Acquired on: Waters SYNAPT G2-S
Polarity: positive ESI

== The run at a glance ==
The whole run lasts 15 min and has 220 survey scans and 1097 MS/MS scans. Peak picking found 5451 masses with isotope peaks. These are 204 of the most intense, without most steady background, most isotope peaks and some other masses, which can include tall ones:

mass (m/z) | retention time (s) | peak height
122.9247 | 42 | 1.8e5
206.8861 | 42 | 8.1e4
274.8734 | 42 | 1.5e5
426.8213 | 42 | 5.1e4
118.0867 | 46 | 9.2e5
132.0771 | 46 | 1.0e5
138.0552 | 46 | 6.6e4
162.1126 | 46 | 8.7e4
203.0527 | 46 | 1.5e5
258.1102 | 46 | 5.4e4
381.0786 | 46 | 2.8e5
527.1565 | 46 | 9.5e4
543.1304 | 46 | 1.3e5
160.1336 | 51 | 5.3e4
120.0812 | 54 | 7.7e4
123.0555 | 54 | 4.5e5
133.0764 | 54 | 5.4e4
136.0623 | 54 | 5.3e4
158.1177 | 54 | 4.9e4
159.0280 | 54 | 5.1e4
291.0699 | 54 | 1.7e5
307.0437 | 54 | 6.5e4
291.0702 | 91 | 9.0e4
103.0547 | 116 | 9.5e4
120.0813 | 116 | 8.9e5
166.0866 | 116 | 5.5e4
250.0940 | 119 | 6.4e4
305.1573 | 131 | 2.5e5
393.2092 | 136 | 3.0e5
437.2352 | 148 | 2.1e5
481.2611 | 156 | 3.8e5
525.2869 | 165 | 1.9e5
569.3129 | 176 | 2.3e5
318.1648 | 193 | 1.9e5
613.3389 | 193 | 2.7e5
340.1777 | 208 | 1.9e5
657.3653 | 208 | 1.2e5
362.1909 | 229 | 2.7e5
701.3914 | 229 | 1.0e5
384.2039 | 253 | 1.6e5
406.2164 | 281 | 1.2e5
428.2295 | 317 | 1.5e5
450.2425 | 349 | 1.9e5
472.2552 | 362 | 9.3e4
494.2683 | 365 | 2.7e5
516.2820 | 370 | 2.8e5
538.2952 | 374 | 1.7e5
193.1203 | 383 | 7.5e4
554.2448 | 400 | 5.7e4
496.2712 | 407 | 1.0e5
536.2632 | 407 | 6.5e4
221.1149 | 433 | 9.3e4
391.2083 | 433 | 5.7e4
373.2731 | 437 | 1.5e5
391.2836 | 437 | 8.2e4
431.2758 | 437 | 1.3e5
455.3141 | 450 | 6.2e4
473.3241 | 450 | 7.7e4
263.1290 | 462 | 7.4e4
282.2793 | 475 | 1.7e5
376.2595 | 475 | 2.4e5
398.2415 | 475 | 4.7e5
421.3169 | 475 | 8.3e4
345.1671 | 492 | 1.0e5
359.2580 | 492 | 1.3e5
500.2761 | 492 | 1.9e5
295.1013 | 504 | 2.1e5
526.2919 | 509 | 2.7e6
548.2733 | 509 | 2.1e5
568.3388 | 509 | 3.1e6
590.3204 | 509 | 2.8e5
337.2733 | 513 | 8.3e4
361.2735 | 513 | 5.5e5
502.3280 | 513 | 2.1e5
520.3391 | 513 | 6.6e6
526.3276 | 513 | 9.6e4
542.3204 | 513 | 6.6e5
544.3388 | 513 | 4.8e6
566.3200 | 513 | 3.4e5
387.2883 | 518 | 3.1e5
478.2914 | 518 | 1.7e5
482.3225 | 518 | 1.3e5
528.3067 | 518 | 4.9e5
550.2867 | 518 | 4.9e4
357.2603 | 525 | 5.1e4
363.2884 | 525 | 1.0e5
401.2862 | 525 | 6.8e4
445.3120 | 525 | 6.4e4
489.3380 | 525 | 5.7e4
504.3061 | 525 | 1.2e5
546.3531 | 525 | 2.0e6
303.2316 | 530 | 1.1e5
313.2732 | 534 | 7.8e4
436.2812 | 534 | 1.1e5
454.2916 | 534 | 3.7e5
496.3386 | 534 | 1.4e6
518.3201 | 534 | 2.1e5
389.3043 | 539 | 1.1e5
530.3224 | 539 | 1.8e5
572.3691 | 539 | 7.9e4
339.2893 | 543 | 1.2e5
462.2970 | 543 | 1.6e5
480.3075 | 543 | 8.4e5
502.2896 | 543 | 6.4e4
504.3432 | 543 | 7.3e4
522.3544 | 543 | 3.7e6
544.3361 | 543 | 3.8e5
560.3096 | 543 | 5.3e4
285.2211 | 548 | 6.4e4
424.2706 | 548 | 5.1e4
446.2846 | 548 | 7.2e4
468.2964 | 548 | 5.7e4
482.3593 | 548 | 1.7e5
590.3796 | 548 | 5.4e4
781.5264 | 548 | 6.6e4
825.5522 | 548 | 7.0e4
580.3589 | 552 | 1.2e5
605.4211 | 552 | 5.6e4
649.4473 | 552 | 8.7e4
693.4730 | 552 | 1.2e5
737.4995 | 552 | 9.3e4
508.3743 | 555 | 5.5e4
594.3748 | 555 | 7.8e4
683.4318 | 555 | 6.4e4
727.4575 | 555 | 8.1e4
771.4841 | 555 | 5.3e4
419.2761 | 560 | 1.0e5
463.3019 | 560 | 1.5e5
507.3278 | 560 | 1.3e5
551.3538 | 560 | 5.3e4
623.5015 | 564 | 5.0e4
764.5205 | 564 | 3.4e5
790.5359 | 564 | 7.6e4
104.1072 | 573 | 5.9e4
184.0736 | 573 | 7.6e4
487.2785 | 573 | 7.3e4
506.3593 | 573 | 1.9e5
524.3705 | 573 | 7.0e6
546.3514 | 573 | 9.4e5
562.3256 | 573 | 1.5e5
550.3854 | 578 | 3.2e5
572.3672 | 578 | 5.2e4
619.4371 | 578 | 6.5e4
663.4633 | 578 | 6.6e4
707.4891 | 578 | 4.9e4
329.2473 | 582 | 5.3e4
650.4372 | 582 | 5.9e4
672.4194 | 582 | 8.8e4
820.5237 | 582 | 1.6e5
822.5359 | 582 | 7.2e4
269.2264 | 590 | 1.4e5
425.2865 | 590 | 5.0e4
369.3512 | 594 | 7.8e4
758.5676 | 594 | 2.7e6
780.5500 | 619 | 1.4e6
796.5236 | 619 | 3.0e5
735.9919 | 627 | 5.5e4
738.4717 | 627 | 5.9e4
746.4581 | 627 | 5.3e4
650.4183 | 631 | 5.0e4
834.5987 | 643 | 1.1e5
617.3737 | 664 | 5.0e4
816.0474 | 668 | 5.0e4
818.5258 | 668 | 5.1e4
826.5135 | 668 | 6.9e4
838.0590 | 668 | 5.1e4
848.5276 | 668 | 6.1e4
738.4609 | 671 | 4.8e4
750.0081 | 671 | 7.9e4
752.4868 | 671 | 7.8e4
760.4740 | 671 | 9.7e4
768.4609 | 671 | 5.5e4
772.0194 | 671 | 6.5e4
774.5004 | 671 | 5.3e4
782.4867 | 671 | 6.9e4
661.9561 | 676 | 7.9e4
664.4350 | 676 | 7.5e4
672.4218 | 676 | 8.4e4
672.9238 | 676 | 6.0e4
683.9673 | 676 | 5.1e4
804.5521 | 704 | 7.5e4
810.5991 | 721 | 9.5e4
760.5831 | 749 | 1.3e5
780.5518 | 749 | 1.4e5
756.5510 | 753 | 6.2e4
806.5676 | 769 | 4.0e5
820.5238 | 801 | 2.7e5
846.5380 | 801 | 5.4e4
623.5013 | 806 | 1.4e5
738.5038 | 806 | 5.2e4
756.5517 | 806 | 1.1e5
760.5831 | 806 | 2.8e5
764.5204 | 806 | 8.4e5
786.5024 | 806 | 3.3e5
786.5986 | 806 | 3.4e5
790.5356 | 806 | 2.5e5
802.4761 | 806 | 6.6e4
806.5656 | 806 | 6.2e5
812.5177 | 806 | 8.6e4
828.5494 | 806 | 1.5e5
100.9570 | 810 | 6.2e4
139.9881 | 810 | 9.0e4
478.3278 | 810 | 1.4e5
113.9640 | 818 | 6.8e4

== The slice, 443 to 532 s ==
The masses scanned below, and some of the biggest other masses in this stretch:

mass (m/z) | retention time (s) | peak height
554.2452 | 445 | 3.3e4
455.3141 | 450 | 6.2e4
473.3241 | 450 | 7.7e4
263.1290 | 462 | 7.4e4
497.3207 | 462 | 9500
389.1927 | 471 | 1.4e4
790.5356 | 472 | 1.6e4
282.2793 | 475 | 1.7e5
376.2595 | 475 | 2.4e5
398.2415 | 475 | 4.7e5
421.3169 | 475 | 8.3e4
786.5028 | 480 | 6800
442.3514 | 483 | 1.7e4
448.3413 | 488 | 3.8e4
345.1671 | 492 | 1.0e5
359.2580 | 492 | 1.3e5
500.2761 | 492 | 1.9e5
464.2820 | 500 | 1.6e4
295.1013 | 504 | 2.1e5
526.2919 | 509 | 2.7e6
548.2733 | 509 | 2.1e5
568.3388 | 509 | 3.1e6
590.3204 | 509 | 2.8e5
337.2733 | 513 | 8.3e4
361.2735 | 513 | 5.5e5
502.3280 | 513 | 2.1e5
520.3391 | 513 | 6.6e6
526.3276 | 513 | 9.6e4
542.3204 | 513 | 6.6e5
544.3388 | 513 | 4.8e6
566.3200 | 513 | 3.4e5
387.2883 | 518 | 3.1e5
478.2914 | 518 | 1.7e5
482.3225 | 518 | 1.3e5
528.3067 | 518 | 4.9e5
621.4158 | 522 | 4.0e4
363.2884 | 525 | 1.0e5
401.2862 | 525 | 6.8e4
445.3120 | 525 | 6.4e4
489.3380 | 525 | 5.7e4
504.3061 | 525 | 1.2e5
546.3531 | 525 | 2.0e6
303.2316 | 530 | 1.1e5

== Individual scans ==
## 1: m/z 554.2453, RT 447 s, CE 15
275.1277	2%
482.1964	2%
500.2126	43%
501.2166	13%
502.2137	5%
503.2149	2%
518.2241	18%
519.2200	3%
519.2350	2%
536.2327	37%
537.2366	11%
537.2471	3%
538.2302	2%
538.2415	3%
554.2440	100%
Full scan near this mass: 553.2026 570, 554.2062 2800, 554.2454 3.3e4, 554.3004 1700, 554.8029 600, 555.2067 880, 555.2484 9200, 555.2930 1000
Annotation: Tentative formulas, best first: C23H40NO14+ 0.65. Top candidate: [M+H]+ of C23H39NO14. If C23H40NO14+: peaks explained: 536.2327 C23H38NO13+, 518.2241 C23H36NO12+, 502.2137 C19H36NO14+, 500.2126 C23H34NO11+, 275.1277 C16H19O4+. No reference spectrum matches.

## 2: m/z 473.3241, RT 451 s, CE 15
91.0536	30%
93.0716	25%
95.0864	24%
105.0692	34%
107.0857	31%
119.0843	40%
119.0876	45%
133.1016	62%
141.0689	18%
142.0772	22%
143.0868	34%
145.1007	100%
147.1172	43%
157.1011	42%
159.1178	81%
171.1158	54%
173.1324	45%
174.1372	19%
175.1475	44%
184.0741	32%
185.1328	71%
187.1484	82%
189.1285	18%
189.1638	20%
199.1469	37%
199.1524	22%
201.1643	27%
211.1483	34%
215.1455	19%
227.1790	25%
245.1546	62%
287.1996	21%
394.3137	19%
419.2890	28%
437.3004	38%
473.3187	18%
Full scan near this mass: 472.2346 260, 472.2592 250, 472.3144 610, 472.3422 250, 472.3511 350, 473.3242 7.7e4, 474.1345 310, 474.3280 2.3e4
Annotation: No confident formula. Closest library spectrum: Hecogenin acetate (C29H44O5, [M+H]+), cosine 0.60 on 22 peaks; too weak to name it.

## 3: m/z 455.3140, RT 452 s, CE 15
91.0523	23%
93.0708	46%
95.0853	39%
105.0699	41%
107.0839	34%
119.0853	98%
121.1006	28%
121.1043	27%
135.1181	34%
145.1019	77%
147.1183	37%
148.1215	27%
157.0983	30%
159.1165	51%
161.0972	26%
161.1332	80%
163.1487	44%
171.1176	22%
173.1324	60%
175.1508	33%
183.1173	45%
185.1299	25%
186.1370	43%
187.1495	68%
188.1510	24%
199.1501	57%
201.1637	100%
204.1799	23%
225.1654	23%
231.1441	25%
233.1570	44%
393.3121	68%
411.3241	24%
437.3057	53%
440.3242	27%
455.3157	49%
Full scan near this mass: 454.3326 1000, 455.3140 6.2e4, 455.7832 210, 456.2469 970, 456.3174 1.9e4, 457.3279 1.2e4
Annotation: Tentative composition C29H43O4+. (p = 0.80).
Annotated peaks: 455.3157 C29H43O4+ (precursor); 437.3057 C29H41O3+ (loss of H2O); 225.1654 C17H21+; 201.1637 C15H21+; 199.1501 C15H19+; 187.1495 C14H19+; 183.1173 C14H15+; 173.1324 C13H17+; 171.1176 C13H15+; 163.1487 C12H19+; 161.1332 C12H17+; 161.0972 C11H13O+; 159.1165 C12H15+; 147.1183 C11H15+; 145.1019 C11H13+; 135.1181 C10H15+; 121.1006 C9H13+; 119.0853 C9H11+; 105.0699 C8H9+; 95.0853 C7H11+; 93.0708 C7H9+

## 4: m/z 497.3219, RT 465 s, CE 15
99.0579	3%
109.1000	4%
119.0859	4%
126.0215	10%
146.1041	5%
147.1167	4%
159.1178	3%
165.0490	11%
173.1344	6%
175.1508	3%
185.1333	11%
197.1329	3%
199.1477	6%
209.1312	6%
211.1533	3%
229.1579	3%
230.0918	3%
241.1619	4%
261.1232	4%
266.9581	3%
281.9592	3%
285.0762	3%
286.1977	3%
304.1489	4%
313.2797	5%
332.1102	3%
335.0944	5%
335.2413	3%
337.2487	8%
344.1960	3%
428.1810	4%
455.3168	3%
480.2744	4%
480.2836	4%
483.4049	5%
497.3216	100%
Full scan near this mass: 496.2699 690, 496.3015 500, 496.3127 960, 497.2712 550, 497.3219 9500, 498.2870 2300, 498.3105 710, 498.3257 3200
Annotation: No confident formula. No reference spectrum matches.

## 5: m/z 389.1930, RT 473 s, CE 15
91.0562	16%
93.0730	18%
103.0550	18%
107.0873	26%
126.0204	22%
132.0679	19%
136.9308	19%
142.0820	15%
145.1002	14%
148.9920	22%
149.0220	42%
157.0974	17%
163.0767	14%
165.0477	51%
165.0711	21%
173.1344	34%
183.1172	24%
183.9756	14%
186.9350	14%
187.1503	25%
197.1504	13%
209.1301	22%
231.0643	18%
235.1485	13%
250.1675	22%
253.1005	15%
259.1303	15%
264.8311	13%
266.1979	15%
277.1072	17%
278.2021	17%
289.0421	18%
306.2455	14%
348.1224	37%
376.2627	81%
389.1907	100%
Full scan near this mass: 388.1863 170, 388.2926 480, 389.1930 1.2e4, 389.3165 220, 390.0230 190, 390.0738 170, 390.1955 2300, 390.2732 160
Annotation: Neutral losses: C6H12O6 to 209.1301. No confident formula. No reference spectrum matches.

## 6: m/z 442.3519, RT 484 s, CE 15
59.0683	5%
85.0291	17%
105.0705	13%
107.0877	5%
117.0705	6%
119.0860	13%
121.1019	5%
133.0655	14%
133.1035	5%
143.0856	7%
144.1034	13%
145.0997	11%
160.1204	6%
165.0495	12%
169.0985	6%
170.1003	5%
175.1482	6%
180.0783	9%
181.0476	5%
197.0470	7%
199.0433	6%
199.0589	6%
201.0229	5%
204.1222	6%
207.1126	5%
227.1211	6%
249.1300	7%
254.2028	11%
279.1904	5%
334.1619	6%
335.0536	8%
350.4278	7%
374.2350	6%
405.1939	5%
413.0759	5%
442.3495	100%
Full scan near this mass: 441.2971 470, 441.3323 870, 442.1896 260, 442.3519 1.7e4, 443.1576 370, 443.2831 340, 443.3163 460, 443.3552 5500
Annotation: CAR 18:1;O, C25H47NO5, [M+H]+; acylcarnitine by its class-specific fragments.
Annotated peaks: 442.3495 C25H48NO5+ (precursor); 180.0783 C10H12O3+•; 175.1482 C13H19+; 144.1034 C7H14NO2+; 143.0856 C11H11+; 133.0655 C9H9O+; 121.1019 C9H13+; 119.0860 C9H11+; 117.0705 C9H9+; 105.0705 C8H9+; 85.0291 C4H5O2+

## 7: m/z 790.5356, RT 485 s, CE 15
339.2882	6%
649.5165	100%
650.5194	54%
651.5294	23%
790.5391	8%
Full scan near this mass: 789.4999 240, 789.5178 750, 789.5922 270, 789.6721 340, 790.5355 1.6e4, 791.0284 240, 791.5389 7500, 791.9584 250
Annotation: Fragments are those of a phosphatidylethanolamine. Mass fits PE 40:7, C45H76NO8P, as [M+H]+.
Annotated peaks: 790.5391 C45H77NO8P+ (precursor); 650.5194 C42H68NO4+; 339.2882 C21H39O3+

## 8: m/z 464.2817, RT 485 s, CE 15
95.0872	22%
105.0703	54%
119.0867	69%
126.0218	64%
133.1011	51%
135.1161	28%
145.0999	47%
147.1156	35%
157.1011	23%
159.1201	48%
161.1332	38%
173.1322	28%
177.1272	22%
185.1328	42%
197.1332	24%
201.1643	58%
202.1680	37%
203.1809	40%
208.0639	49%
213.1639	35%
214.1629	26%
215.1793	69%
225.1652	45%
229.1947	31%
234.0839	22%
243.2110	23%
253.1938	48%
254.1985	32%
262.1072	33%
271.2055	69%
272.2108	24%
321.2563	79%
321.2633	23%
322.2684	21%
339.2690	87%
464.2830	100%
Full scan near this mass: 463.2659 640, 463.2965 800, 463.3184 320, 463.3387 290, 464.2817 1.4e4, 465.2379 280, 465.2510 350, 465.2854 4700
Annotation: [M+H-2H2O]+ of C26H45NO6S: Taurodeoxycholic acid, CC(CCC(=O)NCCS(=O)(=O)O)C1CCC2C3CCC4CC(O)CCC4(C)C3CC(O)C12C, or an isomer much like it. (p = 0.91). Likely class: Steroids and steroid derivatives.
Annotated peaks: 464.2830 C26H42NO4S+ (precursor); 339.2690 C24H35O+; 321.2633 C21H37S+; 271.2055 C19H27O+; 262.1072 C14H16NO4+; 243.2110 C18H27+; 229.1947 C17H25+; 225.1652 C17H21+; 215.1793 C16H23+; 214.1629 C12H24NS+; 213.1639 C16H21+; 208.0639 C7H14NO4S+; 203.1809 C15H23+; 201.1643 C15H21+; 197.1332 C15H17+; 185.1328 C14H17+; 177.1272 C12H17O+; 173.1322 C13H17+; 161.1332 C12H17+; 159.1201 C9H19S+; 157.1011 C12H13+; 133.1011 C10H13+; 126.0218 C2H8NO3S+; 119.0867 C9H11+; 105.0703 C8H9+
Chance of each structure: Taurodeoxycholic acid, CC(CCC(=O)NCCS(=O)(=O)O)C1CCC2C3CCC4CC(O)CCC4(C)C3CC(O)C12C as [M+H-2H2O]+: 48%; CC(CCC(=O)NCCS(=O)(=O)O)C1CCC2C3CC=C4CC(O)CCC4(C)C3CCC12C as [M+H-H2O]+: 10%; Taurochenodeoxycholic acid, CC(CCC(=O)NCCS(=O)(=O)O)C1CCC2C3C(O)CC4CC(O)CCC4(C)C3CCC12C as [M+H-2H2O]+: 6%; not listed: 36%

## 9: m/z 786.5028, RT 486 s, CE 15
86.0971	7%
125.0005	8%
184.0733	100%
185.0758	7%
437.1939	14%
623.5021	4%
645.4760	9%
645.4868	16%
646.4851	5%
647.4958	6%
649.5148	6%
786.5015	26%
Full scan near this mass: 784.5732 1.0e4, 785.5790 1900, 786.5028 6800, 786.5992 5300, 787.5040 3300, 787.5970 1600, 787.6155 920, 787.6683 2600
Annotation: Tentative composition C45H73NO8P+. (p = 0.76) Likely class: Glycerophospholipids. The spectrum may be mixed.
Annotated peaks: 786.5015 C45H73NO8P+ (precursor); 623.5021 C41H67O4+; 184.0733 C5H15NO4P+; 125.0005 C2H6O4P+; 86.0971 C5H12N+

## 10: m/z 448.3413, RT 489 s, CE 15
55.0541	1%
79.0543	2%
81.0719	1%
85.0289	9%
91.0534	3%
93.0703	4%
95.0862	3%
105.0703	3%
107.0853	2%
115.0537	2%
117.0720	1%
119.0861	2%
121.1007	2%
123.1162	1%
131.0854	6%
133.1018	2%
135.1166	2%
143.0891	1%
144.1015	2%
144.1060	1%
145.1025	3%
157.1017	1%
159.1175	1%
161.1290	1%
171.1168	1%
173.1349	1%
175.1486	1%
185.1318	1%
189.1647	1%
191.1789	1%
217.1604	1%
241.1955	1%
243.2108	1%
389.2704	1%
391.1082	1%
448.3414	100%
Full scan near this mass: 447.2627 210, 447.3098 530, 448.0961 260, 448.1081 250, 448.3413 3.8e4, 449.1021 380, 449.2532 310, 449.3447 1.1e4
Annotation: Level 3: CAR 20:4 | C27H45NO4 | [M+H]+.
Annotated peaks: 448.3414 C27H46NO4+ (precursor); 389.2704 C24H37O4+ (loss of C3H9N); 243.2108 C18H27+; 241.1955 C18H25+; 217.1604 C15H21O+; 191.1789 C14H23+; 189.1647 C14H21+; 185.1318 C14H17+; 175.1486 C13H19+; 171.1168 C13H15+; 159.1175 C12H15+; 157.1017 C12H13+; 145.1025 C11H13+; 144.1015 C7H14NO2+; 135.1166 C10H15+; 133.1018 C10H13+; 131.0854 C10H11+; 123.1162 C9H15+; 121.1007 C9H13+; 119.0861 C9H11+; 115.0537 C9H7+; 107.0853 C8H11+; 105.0703 C8H9+; 95.0862 C7H11+; 93.0703 C7H9+; 85.0289 C4H5O2+; 79.0543 C6H7+; 55.0541 C4H7+

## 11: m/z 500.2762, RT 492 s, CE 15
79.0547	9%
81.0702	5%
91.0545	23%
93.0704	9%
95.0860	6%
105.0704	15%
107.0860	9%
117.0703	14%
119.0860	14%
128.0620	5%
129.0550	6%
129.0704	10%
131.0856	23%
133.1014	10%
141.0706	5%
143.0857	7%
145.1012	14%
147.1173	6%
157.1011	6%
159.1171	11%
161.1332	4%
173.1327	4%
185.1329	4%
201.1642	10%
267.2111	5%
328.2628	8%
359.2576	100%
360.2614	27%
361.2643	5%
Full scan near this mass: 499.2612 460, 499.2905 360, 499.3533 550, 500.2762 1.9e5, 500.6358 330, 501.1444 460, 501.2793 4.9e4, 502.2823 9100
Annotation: [M+H]+ of LPE 20:5, C25H42NO7P (rule-based lipid annotation).
Annotated peaks: 359.2576 C23H35O3+; 328.2628 C22H34NO+; 267.2111 C20H27+; 201.1642 C15H21+; 185.1329 C14H17+; 173.1327 C13H17+; 161.1332 C12H17+; 159.1171 C12H15+; 157.1011 C12H13+; 147.1173 C11H15+; 145.1012 C11H13+; 143.0857 C11H11+; 141.0706 C11H9+; 133.1014 C10H13+; 131.0856 C10H11+; 129.0704 C10H9+; 129.0550 C6H9O3+; 119.0860 C9H11+; 117.0703 C9H9+; 107.0860 C8H11+; 105.0704 C8H9+; 95.0860 C7H11+; 93.0704 C7H9+; 91.0545 C7H7+; 81.0702 C6H9+; 79.0547 C6H7+

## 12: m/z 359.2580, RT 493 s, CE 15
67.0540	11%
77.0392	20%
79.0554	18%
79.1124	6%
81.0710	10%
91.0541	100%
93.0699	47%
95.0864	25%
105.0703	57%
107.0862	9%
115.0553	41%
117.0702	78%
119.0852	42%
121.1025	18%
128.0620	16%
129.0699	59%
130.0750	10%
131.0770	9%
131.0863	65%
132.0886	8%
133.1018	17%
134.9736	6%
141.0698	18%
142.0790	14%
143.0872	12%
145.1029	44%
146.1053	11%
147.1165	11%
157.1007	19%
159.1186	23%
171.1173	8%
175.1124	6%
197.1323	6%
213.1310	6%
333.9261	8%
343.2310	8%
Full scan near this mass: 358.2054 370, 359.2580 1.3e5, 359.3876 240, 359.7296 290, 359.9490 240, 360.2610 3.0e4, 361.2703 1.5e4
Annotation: Comes out with scan 11, which has this ion among its fragments, so it may be a piece broken off in the ion source. From this scan alone: The ion is C23H35O3+. (p = 0.99).
Annotated peaks: 197.1323 C15H17+; 175.1124 C12H15O+; 171.1173 C13H15+; 157.1007 C12H13+; 147.1165 C11H15+; 142.0790 C11H10+•; 141.0698 C11H9+; 133.1018 C10H13+; 131.0863 C10H11+; 129.0699 C10H9+; 128.0620 C10H8+•; 121.1025 C9H13+; 119.0852 C9H11+; 117.0702 C9H9+; 115.0553 C9H7+; 107.0862 C8H11+; 105.0703 C8H9+; 95.0864 C7H11+; 93.0699 C7H9+; 91.0541 C7H7+; 81.0710 C6H9+; 79.0554 C6H7+; 77.0392 C6H5+; 67.0540 C5H7+

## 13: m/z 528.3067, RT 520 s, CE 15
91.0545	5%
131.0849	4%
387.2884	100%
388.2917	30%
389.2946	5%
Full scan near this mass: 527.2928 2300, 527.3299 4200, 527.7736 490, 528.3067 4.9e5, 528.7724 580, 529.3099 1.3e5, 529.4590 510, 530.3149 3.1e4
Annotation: Level 3: LPE 22:5 | C27H46NO7P | [M+H]+.
Annotated peaks: 387.2884 C25H39O3+; 131.0849 C10H11+; 91.0545 C7H7+

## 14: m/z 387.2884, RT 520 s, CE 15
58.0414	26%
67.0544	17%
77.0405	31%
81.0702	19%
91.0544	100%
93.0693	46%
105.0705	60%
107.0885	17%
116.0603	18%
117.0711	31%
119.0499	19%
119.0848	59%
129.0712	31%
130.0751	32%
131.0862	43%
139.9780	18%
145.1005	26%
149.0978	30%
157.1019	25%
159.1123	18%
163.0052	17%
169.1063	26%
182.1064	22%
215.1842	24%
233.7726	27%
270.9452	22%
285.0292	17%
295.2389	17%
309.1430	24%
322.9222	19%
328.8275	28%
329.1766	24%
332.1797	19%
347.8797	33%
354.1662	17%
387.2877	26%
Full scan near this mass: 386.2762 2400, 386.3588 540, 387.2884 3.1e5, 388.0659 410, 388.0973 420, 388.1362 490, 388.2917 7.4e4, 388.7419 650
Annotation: Elutes with scan 13, whose fragments include this mass, so it may be a piece formed before the scan. Without that clue: Tentative composition C25H39O3+. Some main peaks are unassigned, so the spectrum may be mixed.

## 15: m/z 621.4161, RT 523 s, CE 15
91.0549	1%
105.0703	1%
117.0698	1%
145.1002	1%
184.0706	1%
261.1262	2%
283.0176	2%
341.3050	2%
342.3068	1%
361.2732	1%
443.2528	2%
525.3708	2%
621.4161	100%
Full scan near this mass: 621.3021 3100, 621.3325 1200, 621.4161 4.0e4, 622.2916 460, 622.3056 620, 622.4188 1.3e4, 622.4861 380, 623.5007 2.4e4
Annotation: No confident formula. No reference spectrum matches.

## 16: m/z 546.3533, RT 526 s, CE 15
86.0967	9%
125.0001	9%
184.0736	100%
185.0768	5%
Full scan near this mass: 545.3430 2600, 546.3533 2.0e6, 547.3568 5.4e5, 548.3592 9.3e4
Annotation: The ion is C28H53NO7P+. (p = 0.99).
Annotated peaks: 184.0736 C5H15NO4P+; 125.0001 C2H6O4P+; 86.0967 C5H12N+

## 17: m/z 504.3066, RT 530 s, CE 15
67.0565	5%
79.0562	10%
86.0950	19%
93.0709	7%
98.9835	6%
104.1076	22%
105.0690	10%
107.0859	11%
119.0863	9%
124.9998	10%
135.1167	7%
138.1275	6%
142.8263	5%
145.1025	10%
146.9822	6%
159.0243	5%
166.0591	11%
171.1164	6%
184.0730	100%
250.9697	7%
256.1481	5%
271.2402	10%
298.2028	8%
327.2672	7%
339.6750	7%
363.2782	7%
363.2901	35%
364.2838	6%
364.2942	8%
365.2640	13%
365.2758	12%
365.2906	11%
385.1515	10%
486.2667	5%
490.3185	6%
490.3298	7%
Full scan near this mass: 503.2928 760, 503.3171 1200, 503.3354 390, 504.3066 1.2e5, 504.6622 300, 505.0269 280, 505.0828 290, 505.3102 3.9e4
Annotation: Tentative composition C25H47NO7P+. (p = 0.56). Likely class: Glycerophospholipids.
Annotated peaks: 363.2901 C23H39O3+; 327.2672 C23H35O+; 298.2028 C16H28NO4+; 184.0730 C5H15NO4P+; 171.1164 C13H15+; 145.1025 C11H13+; 138.1275 C9H16N+; 135.1167 C10H15+; 124.9998 C2H6O4P+; 119.0863 C9H11+; 107.0859 C8H11+; 104.1076 C5H14NO+; 98.9835 H4O4P+; 93.0709 C7H9+

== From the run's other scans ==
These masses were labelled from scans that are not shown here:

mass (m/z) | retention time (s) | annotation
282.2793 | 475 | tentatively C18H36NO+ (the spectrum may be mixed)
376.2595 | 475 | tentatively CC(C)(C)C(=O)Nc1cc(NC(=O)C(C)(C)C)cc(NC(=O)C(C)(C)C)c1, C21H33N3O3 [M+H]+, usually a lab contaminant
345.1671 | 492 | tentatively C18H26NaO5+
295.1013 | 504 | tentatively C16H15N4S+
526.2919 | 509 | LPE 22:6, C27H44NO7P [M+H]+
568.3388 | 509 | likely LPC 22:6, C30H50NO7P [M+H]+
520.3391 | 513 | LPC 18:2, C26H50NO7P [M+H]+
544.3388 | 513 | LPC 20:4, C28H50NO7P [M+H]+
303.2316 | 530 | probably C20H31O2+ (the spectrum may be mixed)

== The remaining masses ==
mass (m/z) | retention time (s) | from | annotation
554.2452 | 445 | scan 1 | unlabelled
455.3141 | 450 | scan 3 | tentatively C29H43O4+
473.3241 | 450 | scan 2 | unlabelled
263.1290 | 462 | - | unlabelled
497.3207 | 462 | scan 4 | unlabelled
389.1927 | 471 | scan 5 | unlabelled
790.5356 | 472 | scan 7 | PE 40:7, C45H76NO8P [M+H]+
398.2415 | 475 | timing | probably [M+Na]+ of the molecule that gives 376.2595 (C21H33N3O3), usually a lab contaminant
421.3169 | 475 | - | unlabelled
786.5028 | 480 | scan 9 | tentatively C45H73NO8P+ (the spectrum may be mixed)
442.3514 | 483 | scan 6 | CAR 18:1;O, C25H47NO5 [M+H]+
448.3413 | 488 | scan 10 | CAR 20:4, C27H45NO4 [M+H]+
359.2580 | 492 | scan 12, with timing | C23H35O3+, probably an in-source fragment of the molecule that gives 500.2761 (LPE 20:5)
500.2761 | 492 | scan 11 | LPE 20:5, C25H42NO7P [M+H]+
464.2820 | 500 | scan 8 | Taurodeoxycholic acid or an isomer, C26H45NO6S [M+H-2H2O]+
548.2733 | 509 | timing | probably [M+Na]+ of the molecule that gives 526.2919 (LPE 22:6)
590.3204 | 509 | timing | probably [M+Na]+ of the molecule that gives 568.3388 (likely LPC 22:6)
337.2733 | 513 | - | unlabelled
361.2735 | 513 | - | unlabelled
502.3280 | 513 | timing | probably [M+H-H2O]+ of the molecule that gives 520.3391 (LPC 18:2)
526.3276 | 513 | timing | probably [M+H-H2O]+ of the molecule that gives 544.3388 (LPC 20:4)
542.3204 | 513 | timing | probably [M+Na]+ of the molecule that gives 520.3391 (LPC 18:2)
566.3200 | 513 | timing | probably [M+Na]+ of the molecule that gives 544.3388 (LPC 20:4)
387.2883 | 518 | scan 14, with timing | C25H39O3+, probably an in-source fragment of the molecule that gives 528.3067 (LPE 22:5)
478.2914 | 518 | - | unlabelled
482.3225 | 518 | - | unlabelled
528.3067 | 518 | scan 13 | LPE 22:5, C27H46NO7P [M+H]+
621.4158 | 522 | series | likely a PEG-type polymer or detergent, one of a series 44.026 Da apart in neutral mass
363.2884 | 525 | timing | probably an in-source fragment of the molecule that gives 504.3061 (tentatively C25H47NO7P+)
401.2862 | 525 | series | likely a PEG-type polymer or detergent, one of a series 44.026 Da apart in neutral mass
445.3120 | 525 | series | likely a PEG-type polymer or detergent, one of a series 44.026 Da apart in neutral mass
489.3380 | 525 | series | likely a PEG-type polymer or detergent, one of a series 44.026 Da apart in neutral mass
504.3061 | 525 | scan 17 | tentatively C25H47NO7P+
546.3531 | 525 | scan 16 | C28H53NO7P+

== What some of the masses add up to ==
- At 475 s, 2 masses probably come from one molecule, tentatively CC(C)(C)C(=O)Nc1cc(NC(=O)C(C)(C)C)cc(NC(=O)C(C)(C)C)c1 (C21H33N3O3), usually a lab contaminant: 376.2595 [M+H]+ and 398.2415 [M+Na]+.
- At 492 s, 2 masses probably come from one molecule, LPE 20:5 (C25H42NO7P): 500.2761 [M+H]+ and 359.2580 fragment.
- At 509 s, 2 masses probably come from one molecule, likely LPC 22:6 (C30H50NO7P): 568.3388 [M+H]+ and 590.3204 [M+Na]+.
- At 509 s, 2 masses probably come from one molecule, LPE 22:6 (C27H44NO7P): 526.2919 [M+H]+ and 548.2733 [M+Na]+.
- At 513 s, 3 masses probably come from one molecule, LPC 18:2 (C26H50NO7P): 520.3391 [M+H]+, 542.3204 [M+Na]+ and 502.3280 [M+H-H2O]+.
- At 513 s, 3 masses probably come from one molecule, LPC 20:4 (C28H50NO7P): 544.3388 [M+H]+, 566.3200 [M+Na]+ and 526.3276 [M+H-H2O]+.
- At 518 s, 2 masses probably come from one molecule, LPE 22:5 (C27H46NO7P): 528.3067 [M+H]+ and 387.2883 fragment.